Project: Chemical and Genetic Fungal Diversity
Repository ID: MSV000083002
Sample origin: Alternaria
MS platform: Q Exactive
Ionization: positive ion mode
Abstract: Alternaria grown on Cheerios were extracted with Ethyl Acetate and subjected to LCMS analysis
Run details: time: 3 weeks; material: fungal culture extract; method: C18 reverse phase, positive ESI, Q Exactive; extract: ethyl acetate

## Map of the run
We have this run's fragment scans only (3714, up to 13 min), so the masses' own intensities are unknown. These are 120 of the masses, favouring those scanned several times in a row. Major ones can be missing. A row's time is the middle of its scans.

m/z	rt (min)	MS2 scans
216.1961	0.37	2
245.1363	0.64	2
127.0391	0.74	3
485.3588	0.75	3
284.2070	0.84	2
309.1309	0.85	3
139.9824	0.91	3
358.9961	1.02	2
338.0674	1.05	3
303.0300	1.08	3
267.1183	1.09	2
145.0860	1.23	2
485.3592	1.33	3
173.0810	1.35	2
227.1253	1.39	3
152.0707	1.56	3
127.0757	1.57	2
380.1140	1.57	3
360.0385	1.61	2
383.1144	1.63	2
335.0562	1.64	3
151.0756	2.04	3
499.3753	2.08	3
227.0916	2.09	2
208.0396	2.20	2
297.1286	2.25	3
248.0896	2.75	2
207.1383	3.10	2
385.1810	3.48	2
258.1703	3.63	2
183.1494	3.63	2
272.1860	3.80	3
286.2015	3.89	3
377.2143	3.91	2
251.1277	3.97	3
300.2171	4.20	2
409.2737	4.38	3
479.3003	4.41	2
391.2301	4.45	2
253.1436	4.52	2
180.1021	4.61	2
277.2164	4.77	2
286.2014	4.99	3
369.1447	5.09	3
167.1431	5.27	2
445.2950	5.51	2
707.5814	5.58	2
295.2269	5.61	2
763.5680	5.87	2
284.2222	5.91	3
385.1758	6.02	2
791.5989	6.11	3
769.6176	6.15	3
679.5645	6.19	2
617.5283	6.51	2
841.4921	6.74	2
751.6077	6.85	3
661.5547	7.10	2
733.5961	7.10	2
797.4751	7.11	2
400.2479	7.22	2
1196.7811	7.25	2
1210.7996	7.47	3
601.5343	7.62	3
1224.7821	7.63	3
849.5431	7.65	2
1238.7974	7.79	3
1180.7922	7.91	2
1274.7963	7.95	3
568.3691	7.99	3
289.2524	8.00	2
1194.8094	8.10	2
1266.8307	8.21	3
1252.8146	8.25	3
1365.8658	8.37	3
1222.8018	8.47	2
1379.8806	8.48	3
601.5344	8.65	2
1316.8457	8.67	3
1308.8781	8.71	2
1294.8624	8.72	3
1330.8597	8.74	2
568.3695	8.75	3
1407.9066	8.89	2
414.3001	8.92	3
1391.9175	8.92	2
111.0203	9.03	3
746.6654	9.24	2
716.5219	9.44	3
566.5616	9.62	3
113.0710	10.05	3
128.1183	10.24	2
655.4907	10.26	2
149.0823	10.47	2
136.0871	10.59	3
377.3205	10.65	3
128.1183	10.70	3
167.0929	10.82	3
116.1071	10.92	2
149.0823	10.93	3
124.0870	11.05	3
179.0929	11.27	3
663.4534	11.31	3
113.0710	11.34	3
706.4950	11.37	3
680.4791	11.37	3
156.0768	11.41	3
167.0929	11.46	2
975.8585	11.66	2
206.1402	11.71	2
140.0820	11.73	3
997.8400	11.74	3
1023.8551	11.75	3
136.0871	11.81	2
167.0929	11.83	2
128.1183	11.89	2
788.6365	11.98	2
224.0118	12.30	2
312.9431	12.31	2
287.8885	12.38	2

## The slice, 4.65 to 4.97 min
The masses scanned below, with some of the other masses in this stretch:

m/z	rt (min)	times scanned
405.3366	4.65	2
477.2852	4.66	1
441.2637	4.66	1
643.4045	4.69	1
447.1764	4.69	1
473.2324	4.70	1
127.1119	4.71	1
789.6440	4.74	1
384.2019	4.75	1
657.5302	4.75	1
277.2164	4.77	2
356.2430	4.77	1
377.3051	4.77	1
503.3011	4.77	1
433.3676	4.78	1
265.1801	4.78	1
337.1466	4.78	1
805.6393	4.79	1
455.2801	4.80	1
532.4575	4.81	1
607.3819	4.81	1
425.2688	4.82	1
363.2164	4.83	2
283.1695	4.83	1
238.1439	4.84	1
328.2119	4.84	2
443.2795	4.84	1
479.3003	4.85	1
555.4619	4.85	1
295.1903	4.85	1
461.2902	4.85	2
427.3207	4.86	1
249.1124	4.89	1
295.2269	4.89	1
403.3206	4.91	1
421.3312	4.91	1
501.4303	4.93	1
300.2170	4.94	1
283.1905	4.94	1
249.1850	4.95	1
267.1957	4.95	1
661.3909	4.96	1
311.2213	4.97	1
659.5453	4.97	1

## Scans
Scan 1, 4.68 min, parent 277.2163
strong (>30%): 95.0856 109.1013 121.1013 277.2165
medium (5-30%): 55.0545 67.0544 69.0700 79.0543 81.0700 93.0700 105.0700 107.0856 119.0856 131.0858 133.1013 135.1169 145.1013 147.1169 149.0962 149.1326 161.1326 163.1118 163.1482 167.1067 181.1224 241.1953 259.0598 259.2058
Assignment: Ion formula C18H29O2+; adduct and structure open. (p = 1.00). Class: Fatty Acyls.
Peaks: 55.0545: C4H7+; 67.0544: C5H7+; 69.0700: C5H9+; 79.0543: C6H7+; 81.0700: C6H9+; 93.0700: C7H9+; 95.0856: C7H11+; 105.0700: C8H9+; 107.0856: C8H11+; 109.1013: C8H13+; 119.0856: C9H11+; 131.0858: C10H11+; 145.1013: C11H13+; 149.0962: C10H13O+; 149.1326: C11H17+; 161.1326: C12H17+; 163.1118: C11H15O+; 163.1482: C12H19+; 167.1067: C10H15O2+; 181.1224: C11H17O2+; 241.1953: C18H25+; 259.2058: C18H27O+; 277.2165: C18H29O2+ (precursor)

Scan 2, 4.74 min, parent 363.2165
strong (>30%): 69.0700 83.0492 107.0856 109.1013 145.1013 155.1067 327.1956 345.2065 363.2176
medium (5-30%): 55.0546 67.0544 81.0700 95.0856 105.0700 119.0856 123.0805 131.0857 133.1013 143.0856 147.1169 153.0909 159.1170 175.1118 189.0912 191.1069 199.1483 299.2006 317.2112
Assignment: Likely formula C21H30O5 ([M+H]+, ion C21H31O5+). (p = 0.82).
Peaks: 55.0546: C4H7+; 67.0544: C5H7+; 69.0700: C5H9+; 81.0700: C6H9+; 83.0492: C5H7O+; 95.0856: C7H11+; 105.0700: C8H9+; 107.0856: C8H11+; 109.1013: C8H13+; 119.0856: C9H11+; 123.0805: C8H11O+; 131.0857: C10H11+; 143.0856: C11H11+; 145.1013: C11H13+; 153.0909: C9H13O2+; 155.1067: C9H15O2+; 159.1170: C12H15+; 175.1118: C12H15O+; 189.0912: C12H13O2+; 191.1069: C12H15O2+; 199.1483: C15H19+; 299.2006: C20H27O2+; 317.2112: C20H29O3+; 327.1956: C21H27O3+; 345.2065: C21H29O4+; 363.2176: C21H31O5+ (precursor)

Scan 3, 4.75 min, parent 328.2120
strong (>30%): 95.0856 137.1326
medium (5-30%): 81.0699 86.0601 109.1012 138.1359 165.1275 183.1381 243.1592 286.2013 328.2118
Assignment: Ion formula C17H30NO5+; adduct and structure open. (p = 0.99).
Peaks: 81.0699: C6H9+; 86.0601: C4H8NO+; 95.0856: C7H11+; 109.1012: C8H13+; 137.1326: C10H17+; 165.1275: C11H17O+; 183.1381: C11H19O2+; 243.1592: C13H23O4+; 286.2013: C15H28NO4+; 328.2118: C17H30NO5+ (precursor)

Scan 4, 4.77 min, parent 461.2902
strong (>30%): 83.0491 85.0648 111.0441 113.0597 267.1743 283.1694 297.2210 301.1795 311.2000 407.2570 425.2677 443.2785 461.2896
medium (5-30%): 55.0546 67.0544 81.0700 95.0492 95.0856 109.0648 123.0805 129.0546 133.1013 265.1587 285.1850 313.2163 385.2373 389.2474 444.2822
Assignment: Ion formula C27H41O6+; adduct and structure open. (p = 0.99). Class: Steroids and steroid derivatives.
Peaks: 55.0546: C4H7+; 67.0544: C5H7+; 81.0700: C6H9+; 83.0491: C5H7O+; 85.0648: C5H9O+; 95.0492: C6H7O+; 95.0856: C7H11+; 109.0648: C7H9O+; 111.0441: C6H7O2+; 113.0597: C6H9O2+; 123.0805: C8H11O+; 129.0546: C6H9O3+; 267.1743: C19H23O+; 283.1694: C19H23O2+; 285.1850: C19H25O2+; 297.2210: C21H29O+; 301.1795: C19H25O3+; 311.2000: C21H27O2+; 313.2163: C21H29O2+; 385.2373: C24H33O4+; 389.2474: C27H33O2+; 407.2570: C27H35O3+; 425.2677: C27H37O4+; 443.2785: C27H39O5+; 461.2896: C27H41O6+ (precursor)

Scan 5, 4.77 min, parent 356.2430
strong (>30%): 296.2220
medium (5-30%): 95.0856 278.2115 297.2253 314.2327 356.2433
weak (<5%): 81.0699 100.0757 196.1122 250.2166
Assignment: Likely formula C19H33NO5 ([M+H]+, ion C19H34NO5+). (p = 0.80).
Peaks: 81.0699: C6H9+; 95.0856: C7H11+; 100.0757: C5H10NO+; 250.2166: C16H28NO+; 278.2115: C17H28NO2+; 296.2220: C17H30NO3+; 314.2327: C17H32NO4+; 356.2433: C19H34NO5+ (precursor)

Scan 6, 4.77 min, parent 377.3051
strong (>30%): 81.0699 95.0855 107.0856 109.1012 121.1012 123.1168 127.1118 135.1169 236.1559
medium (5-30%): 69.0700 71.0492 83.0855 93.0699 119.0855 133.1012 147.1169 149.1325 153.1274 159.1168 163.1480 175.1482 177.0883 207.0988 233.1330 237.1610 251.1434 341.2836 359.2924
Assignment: Ion formula C24H41O3+; adduct and structure open. (p = 1.00).
Peaks: 69.0700: C5H9+; 71.0492: C4H7O+; 81.0699: C6H9+; 83.0855: C6H11+; 93.0699: C7H9+; 95.0855: C7H11+; 107.0856: C8H11+; 109.1012: C8H13+; 119.0855: C9H11+; 127.1118: C8H15O+; 149.1325: C11H17+; 153.1274: C10H17O+; 159.1168: C12H15+; 163.1480: C12H19+; 175.1482: C13H19+; 341.2836: C24H37O+

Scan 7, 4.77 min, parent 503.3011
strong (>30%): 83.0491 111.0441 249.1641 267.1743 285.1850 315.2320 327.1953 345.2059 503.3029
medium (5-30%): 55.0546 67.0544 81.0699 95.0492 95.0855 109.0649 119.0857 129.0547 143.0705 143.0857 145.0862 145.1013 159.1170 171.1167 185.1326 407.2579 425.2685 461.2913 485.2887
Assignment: Ion formula C29H43O7+; adduct and structure open. (p = 0.91).
Peaks: 55.0546: C4H7+; 67.0544: C5H7+; 81.0699: C6H9+; 83.0491: C5H7O+; 95.0492: C6H7O+; 95.0855: C7H11+; 109.0649: C7H9O+; 111.0441: C6H7O2+; 119.0857: C9H11+; 129.0547: C6H9O3+; 143.0705: C7H11O3+; 143.0857: C11H11+; 145.0862: C7H13O3+; 145.1013: C11H13+; 159.1170: C12H15+; 171.1167: C13H15+; 185.1326: C14H17+; 249.1641: C19H21+; 267.1743: C19H23O+; 285.1850: C19H25O2+; 315.2320: C21H31O2+; 327.1953: C21H27O3+; 345.2059: C21H29O4+; 407.2579: C27H35O3+; 425.2685: C27H37O4+; 461.2913: C27H41O6+; 485.2887: C29H41O6+; 503.3029: C29H43O7+ (precursor)

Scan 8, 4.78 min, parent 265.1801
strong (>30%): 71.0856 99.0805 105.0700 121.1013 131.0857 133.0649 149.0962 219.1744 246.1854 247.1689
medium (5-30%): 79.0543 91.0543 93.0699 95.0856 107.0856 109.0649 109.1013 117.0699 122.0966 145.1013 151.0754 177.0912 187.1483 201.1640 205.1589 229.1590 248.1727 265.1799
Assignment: Ion formula C16H25O3+; adduct and structure open. (p = 1.00).
Peaks: 71.0856: C5H11+; 79.0543: C6H7+; 91.0543: C7H7+; 93.0699: C7H9+; 95.0856: C7H11+; 99.0805: C6H11O+; 105.0700: C8H9+; 107.0856: C8H11+; 109.0649: C7H9O+; 109.1013: C8H13+; 117.0699: C9H9+; 131.0857: C10H11+; 133.0649: C9H9O+; 145.1013: C11H13+; 149.0962: C10H13O+; 151.0754: C9H11O2+; 177.0912: C11H13O2+; 187.1483: C14H19+; 201.1640: C15H21+; 205.1589: C14H21O+; 219.1744: C15H23O+; 229.1590: C16H21O+; 247.1689: C16H23O2+; 265.1799: C16H25O3+ (precursor)

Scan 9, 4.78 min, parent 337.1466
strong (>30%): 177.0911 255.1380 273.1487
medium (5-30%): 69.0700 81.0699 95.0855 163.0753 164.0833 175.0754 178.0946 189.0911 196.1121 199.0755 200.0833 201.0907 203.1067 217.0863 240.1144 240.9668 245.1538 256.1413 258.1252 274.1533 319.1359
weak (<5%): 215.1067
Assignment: Mass differences fit H2O to 319.1359. Fragments with one fitting formula: 95.0855 C7H11+, 81.0699 C6H9+, 69.0700 C5H9+. Ranked ion formulas (unconfirmed): C18H25O4S+, score 0.36.

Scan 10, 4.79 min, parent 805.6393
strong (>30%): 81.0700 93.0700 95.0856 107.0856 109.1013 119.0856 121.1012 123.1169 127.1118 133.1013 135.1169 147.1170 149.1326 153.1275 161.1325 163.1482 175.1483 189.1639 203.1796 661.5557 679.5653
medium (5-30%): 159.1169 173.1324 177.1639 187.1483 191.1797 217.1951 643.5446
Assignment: Fragments with one fitting formula: 173.1324 C13H17+, 163.1482 C12H19+, 161.1325 C12H17+, 159.1169 C12H15+, 153.1275 C10H17O+, 149.1326 C11H17+, 127.1118 C8H15O+, 119.0856 C9H11+, 109.1013 C8H13+, 107.0856 C8H11+, 95.0856 C7H11+, 93.0700 C7H9+, 81.0700 C6H9+.

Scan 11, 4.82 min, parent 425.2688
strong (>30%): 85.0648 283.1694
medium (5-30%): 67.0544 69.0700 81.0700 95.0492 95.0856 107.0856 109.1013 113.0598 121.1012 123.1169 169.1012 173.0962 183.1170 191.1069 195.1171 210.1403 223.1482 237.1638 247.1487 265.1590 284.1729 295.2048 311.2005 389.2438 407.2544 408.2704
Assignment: Ion formula C27H37O4+; adduct and structure open. (p = 1.00).
Peaks: 67.0544: C5H7+; 69.0700: C5H9+; 81.0700: C6H9+; 85.0648: C5H9O+; 95.0492: C6H7O+; 95.0856: C7H11+; 107.0856: C8H11+; 109.1013: C8H13+; 113.0598: C6H9O2+; 169.1012: C13H13+; 173.0962: C12H13O+; 183.1170: C14H15+; 191.1069: C12H15O2+; 195.1171: C15H15+; 210.1403: C16H18+•; 223.1482: C17H19+; 237.1638: C18H21+; 247.1487: C19H19+; 265.1590: C19H21O+; 283.1694: C19H23O2+; 295.2048: C21H27O+; 311.2005: C21H27O2+

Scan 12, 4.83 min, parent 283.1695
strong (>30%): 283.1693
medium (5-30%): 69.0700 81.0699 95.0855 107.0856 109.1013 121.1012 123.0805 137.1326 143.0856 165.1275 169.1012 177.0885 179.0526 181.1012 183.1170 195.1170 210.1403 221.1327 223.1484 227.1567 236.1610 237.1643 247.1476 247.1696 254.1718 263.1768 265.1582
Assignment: Best ion formula, uncertain: C19H23O2+. (p = 0.71).
Peaks: 69.0700: C5H9+; 81.0699: C6H9+; 95.0855: C7H11+; 107.0856: C8H11+; 109.1013: C8H13+; 123.0805: C8H11O+; 137.1326: C10H17+; 143.0856: C11H11+; 165.1275: C11H17O+; 169.1012: C13H13+; 181.1012: C14H13+; 183.1170: C14H15+; 195.1170: C15H15+; 210.1403: C16H18+•; 221.1327: C17H17+; 223.1484: C17H19+; 247.1476: C19H19+; 265.1582: C19H21O+; 283.1693: C19H23O2+ (precursor)

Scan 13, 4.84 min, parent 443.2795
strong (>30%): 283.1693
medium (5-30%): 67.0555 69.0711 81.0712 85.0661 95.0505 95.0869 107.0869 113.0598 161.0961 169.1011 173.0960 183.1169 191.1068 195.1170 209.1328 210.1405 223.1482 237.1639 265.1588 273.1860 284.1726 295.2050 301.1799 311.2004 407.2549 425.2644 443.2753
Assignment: Ion formula C27H39O5+; adduct and structure open. (p = 1.00). Class: Steroids and steroid derivatives.
Peaks: 113.0598: C6H9O2+; 161.0961: C11H13O+; 169.1011: C13H13+; 173.0960: C12H13O+; 183.1169: C14H15+; 191.1068: C12H15O2+; 195.1170: C15H15+; 209.1328: C16H17+; 223.1482: C17H19+; 237.1639: C18H21+; 265.1588: C19H21O+; 273.1860: C18H25O2+; 283.1693: C19H23O2+; 295.2050: C21H27O+; 301.1799: C19H25O3+; 311.2004: C21H27O2+; 443.2753: C27H39O5+ (precursor)

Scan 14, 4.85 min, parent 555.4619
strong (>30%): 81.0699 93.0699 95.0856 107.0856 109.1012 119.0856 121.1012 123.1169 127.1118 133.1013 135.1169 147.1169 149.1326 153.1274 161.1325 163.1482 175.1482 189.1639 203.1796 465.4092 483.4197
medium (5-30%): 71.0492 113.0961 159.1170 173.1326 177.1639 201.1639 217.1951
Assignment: Ranked ion formulas (unconfirmed): C33H63O6+, score 0.88. The first would be C33H62O6 as [M+H]+. Under C33H63O6+: fragment formulas: 483.4197 C33H55O2+, 465.4092 C33H53O+, 217.1951 C16H25+, 203.1796 C15H23+, 201.1639 C15H21+, 189.1639 C14H21+, 177.1639 C13H21+, 175.1482 C13H19+, 173.1326 C13H17+, 163.1482 C12H19+, 161.1325 C12H17+, 159.1170 C12H15+, 153.1274 C10H17O+, 149.1326 C11H17+, 127.1118 C8H15O+, 119.0856 C9H11+, 113.0961 C7H13O+, 109.1012 C8H13+, 107.0856 C8H11+, 95.0856 C7H11+, 93.0699 C7H9+, 81.0699 C6H9+, 71.0492 C4H7O+.

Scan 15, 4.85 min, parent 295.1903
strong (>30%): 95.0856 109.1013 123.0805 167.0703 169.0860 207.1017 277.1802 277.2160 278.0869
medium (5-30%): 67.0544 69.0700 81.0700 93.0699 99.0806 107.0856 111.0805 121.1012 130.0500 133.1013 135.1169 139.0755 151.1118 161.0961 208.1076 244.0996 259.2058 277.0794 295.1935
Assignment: Ion formula C17H27O4+; adduct and structure open. (p = 1.00).
Peaks: 67.0544: C5H7+; 69.0700: C5H9+; 81.0700: C6H9+; 93.0699: C7H9+; 95.0856: C7H11+; 99.0806: C6H11O+; 107.0856: C8H11+; 109.1013: C8H13+; 111.0805: C7H11O+; 123.0805: C8H11O+; 139.0755: C8H11O2+; 151.1118: C10H15O+; 161.0961: C11H13O+; 167.0703: C9H11O3+; 169.0860: C9H13O3+; 207.1017: C12H15O3+; 277.1802: C17H25O3+; 295.1935: C17H27O4+ (precursor)

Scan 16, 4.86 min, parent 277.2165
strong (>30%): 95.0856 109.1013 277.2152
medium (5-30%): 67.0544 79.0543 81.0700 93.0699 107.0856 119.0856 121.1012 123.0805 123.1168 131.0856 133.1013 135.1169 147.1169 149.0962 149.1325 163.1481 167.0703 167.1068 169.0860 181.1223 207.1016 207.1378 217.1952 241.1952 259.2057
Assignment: Ion formula C18H29O2+; adduct and structure open. (p = 1.00). Class: Fatty Acyls. May be an in-source fragment.
Peaks: 67.0544: C5H7+; 79.0543: C6H7+; 81.0700: C6H9+; 93.0699: C7H9+; 95.0856: C7H11+; 107.0856: C8H11+; 109.1013: C8H13+; 119.0856: C9H11+; 123.0805: C8H11O+; 131.0856: C10H11+; 149.0962: C10H13O+; 149.1325: C11H17+; 163.1481: C12H19+; 167.1068: C10H15O2+; 181.1223: C11H17O2+; 207.1378: C13H19O2+; 217.1952: C16H25+; 241.1952: C18H25+; 259.2057: C18H27O+; 277.2152: C18H29O2+ (precursor)

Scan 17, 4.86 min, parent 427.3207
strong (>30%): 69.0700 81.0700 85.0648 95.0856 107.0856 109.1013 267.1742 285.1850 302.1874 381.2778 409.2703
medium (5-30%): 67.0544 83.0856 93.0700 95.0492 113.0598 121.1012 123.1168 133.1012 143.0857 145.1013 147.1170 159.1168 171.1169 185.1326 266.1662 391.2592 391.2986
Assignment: Ion formula C28H43O3+; adduct and structure open. (p = 0.99).
Peaks: 67.0544: C5H7+; 69.0700: C5H9+; 81.0700: C6H9+; 83.0856: C6H11+; 85.0648: C5H9O+; 93.0700: C7H9+; 95.0492: C6H7O+; 95.0856: C7H11+; 107.0856: C8H11+; 109.1013: C8H13+; 113.0598: C6H9O2+; 143.0857: C11H11+; 145.1013: C11H13+; 159.1168: C12H15+; 171.1169: C13H15+; 185.1326: C14H17+; 266.1662: C19H22O+•; 267.1742: C19H23O+; 285.1850: C19H25O2+; 302.1874: C19H26O3+•; 381.2778: C26H37O2+; 391.2986: C28H39O+

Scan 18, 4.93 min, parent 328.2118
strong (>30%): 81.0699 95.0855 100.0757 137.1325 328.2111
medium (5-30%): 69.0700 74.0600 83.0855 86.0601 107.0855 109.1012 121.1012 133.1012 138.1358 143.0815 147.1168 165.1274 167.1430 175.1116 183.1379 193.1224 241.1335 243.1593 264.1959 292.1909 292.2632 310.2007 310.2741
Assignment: Ion formula C17H30NO5+; adduct and structure open. (p = 0.99).
Peaks: 69.0700: C5H9+; 74.0600: C3H8NO+; 81.0699: C6H9+; 83.0855: C6H11+; 86.0601: C4H8NO+; 95.0855: C7H11+; 100.0757: C5H10NO+; 107.0855: C8H11+; 109.1012: C8H13+; 137.1325: C10H17+; 165.1274: C11H17O+; 167.1430: C11H19O+; 175.1116: C12H15O+; 183.1379: C11H19O2+; 193.1224: C12H17O2+; 243.1593: C13H23O4+; 264.1959: C16H26NO2+; 292.1909: C17H26NO3+; 310.2007: C17H28NO4+; 328.2111: C17H30NO5+ (precursor)

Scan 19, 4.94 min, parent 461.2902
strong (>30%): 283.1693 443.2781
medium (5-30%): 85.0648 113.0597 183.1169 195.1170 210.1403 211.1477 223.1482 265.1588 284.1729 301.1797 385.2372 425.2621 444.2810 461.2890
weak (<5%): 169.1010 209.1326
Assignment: Ion formula C27H41O6+; adduct and structure open. (p = 1.00).
Peaks: 85.0648: C5H9O+; 113.0597: C6H9O2+; 169.1010: C13H13+; 183.1169: C14H15+; 195.1170: C15H15+; 209.1326: C16H17+; 210.1403: C16H18+•; 211.1477: C16H19+; 223.1482: C17H19+; 283.1693: C19H23O2+; 301.1797: C19H25O3+; 385.2372: C24H33O4+; 443.2781: C27H39O5+; 461.2890: C27H41O6+ (precursor)

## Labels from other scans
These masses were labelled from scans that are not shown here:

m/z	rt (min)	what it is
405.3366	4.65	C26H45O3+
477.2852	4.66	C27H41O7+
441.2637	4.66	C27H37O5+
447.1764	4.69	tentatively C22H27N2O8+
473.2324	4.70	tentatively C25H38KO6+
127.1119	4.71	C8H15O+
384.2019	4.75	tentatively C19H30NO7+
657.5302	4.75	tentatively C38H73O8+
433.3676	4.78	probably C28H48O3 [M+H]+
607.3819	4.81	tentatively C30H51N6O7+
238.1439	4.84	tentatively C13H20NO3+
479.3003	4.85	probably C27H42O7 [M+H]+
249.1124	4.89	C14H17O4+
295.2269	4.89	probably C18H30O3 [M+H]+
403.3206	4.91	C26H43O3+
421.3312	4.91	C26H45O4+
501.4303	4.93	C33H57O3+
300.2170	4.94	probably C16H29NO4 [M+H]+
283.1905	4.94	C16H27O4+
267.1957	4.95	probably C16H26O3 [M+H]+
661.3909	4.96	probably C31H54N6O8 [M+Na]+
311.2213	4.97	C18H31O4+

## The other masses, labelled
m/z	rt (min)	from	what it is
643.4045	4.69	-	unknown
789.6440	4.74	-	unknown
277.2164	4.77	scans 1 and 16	C18H29O2+
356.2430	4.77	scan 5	probably C19H33NO5 [M+H]+
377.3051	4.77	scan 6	C24H41O3+
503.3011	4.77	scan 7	C29H43O7+
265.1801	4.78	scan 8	C16H25O3+
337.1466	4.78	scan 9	unknown
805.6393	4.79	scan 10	unknown
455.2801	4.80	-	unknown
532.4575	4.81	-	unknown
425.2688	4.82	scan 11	C27H37O4+
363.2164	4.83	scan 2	probably C21H30O5 [M+H]+
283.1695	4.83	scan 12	tentatively C19H23O2+
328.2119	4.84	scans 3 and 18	C17H30NO5+
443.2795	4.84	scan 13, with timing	probably [M+H-2H2O]+ of the molecule that gives 479.3003 (C27H42O7)
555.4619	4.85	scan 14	unknown
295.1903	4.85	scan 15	C17H27O4+
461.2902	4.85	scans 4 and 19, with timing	probably [M+H-H2O]+ of the molecule that gives 479.3003 (C27H42O7)
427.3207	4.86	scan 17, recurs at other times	C28H43O3+ (perhaps background, or a peak's tail)
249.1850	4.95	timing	probably [M+H-H2O]+ of the molecule that gives 267.1957 (C16H26O3)
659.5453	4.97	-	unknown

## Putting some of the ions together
- At 4.85 min, 3 masses probably come from one molecule, C27H42O7: 479.3003 [M+H]+, 461.2902 [M+H-H2O]+ and 443.2795 [M+H-2H2O]+.
- At 4.95 min, 2 masses probably come from one molecule, C16H26O3: 267.1957 [M+H]+ and 249.1850 [M+H-H2O]+.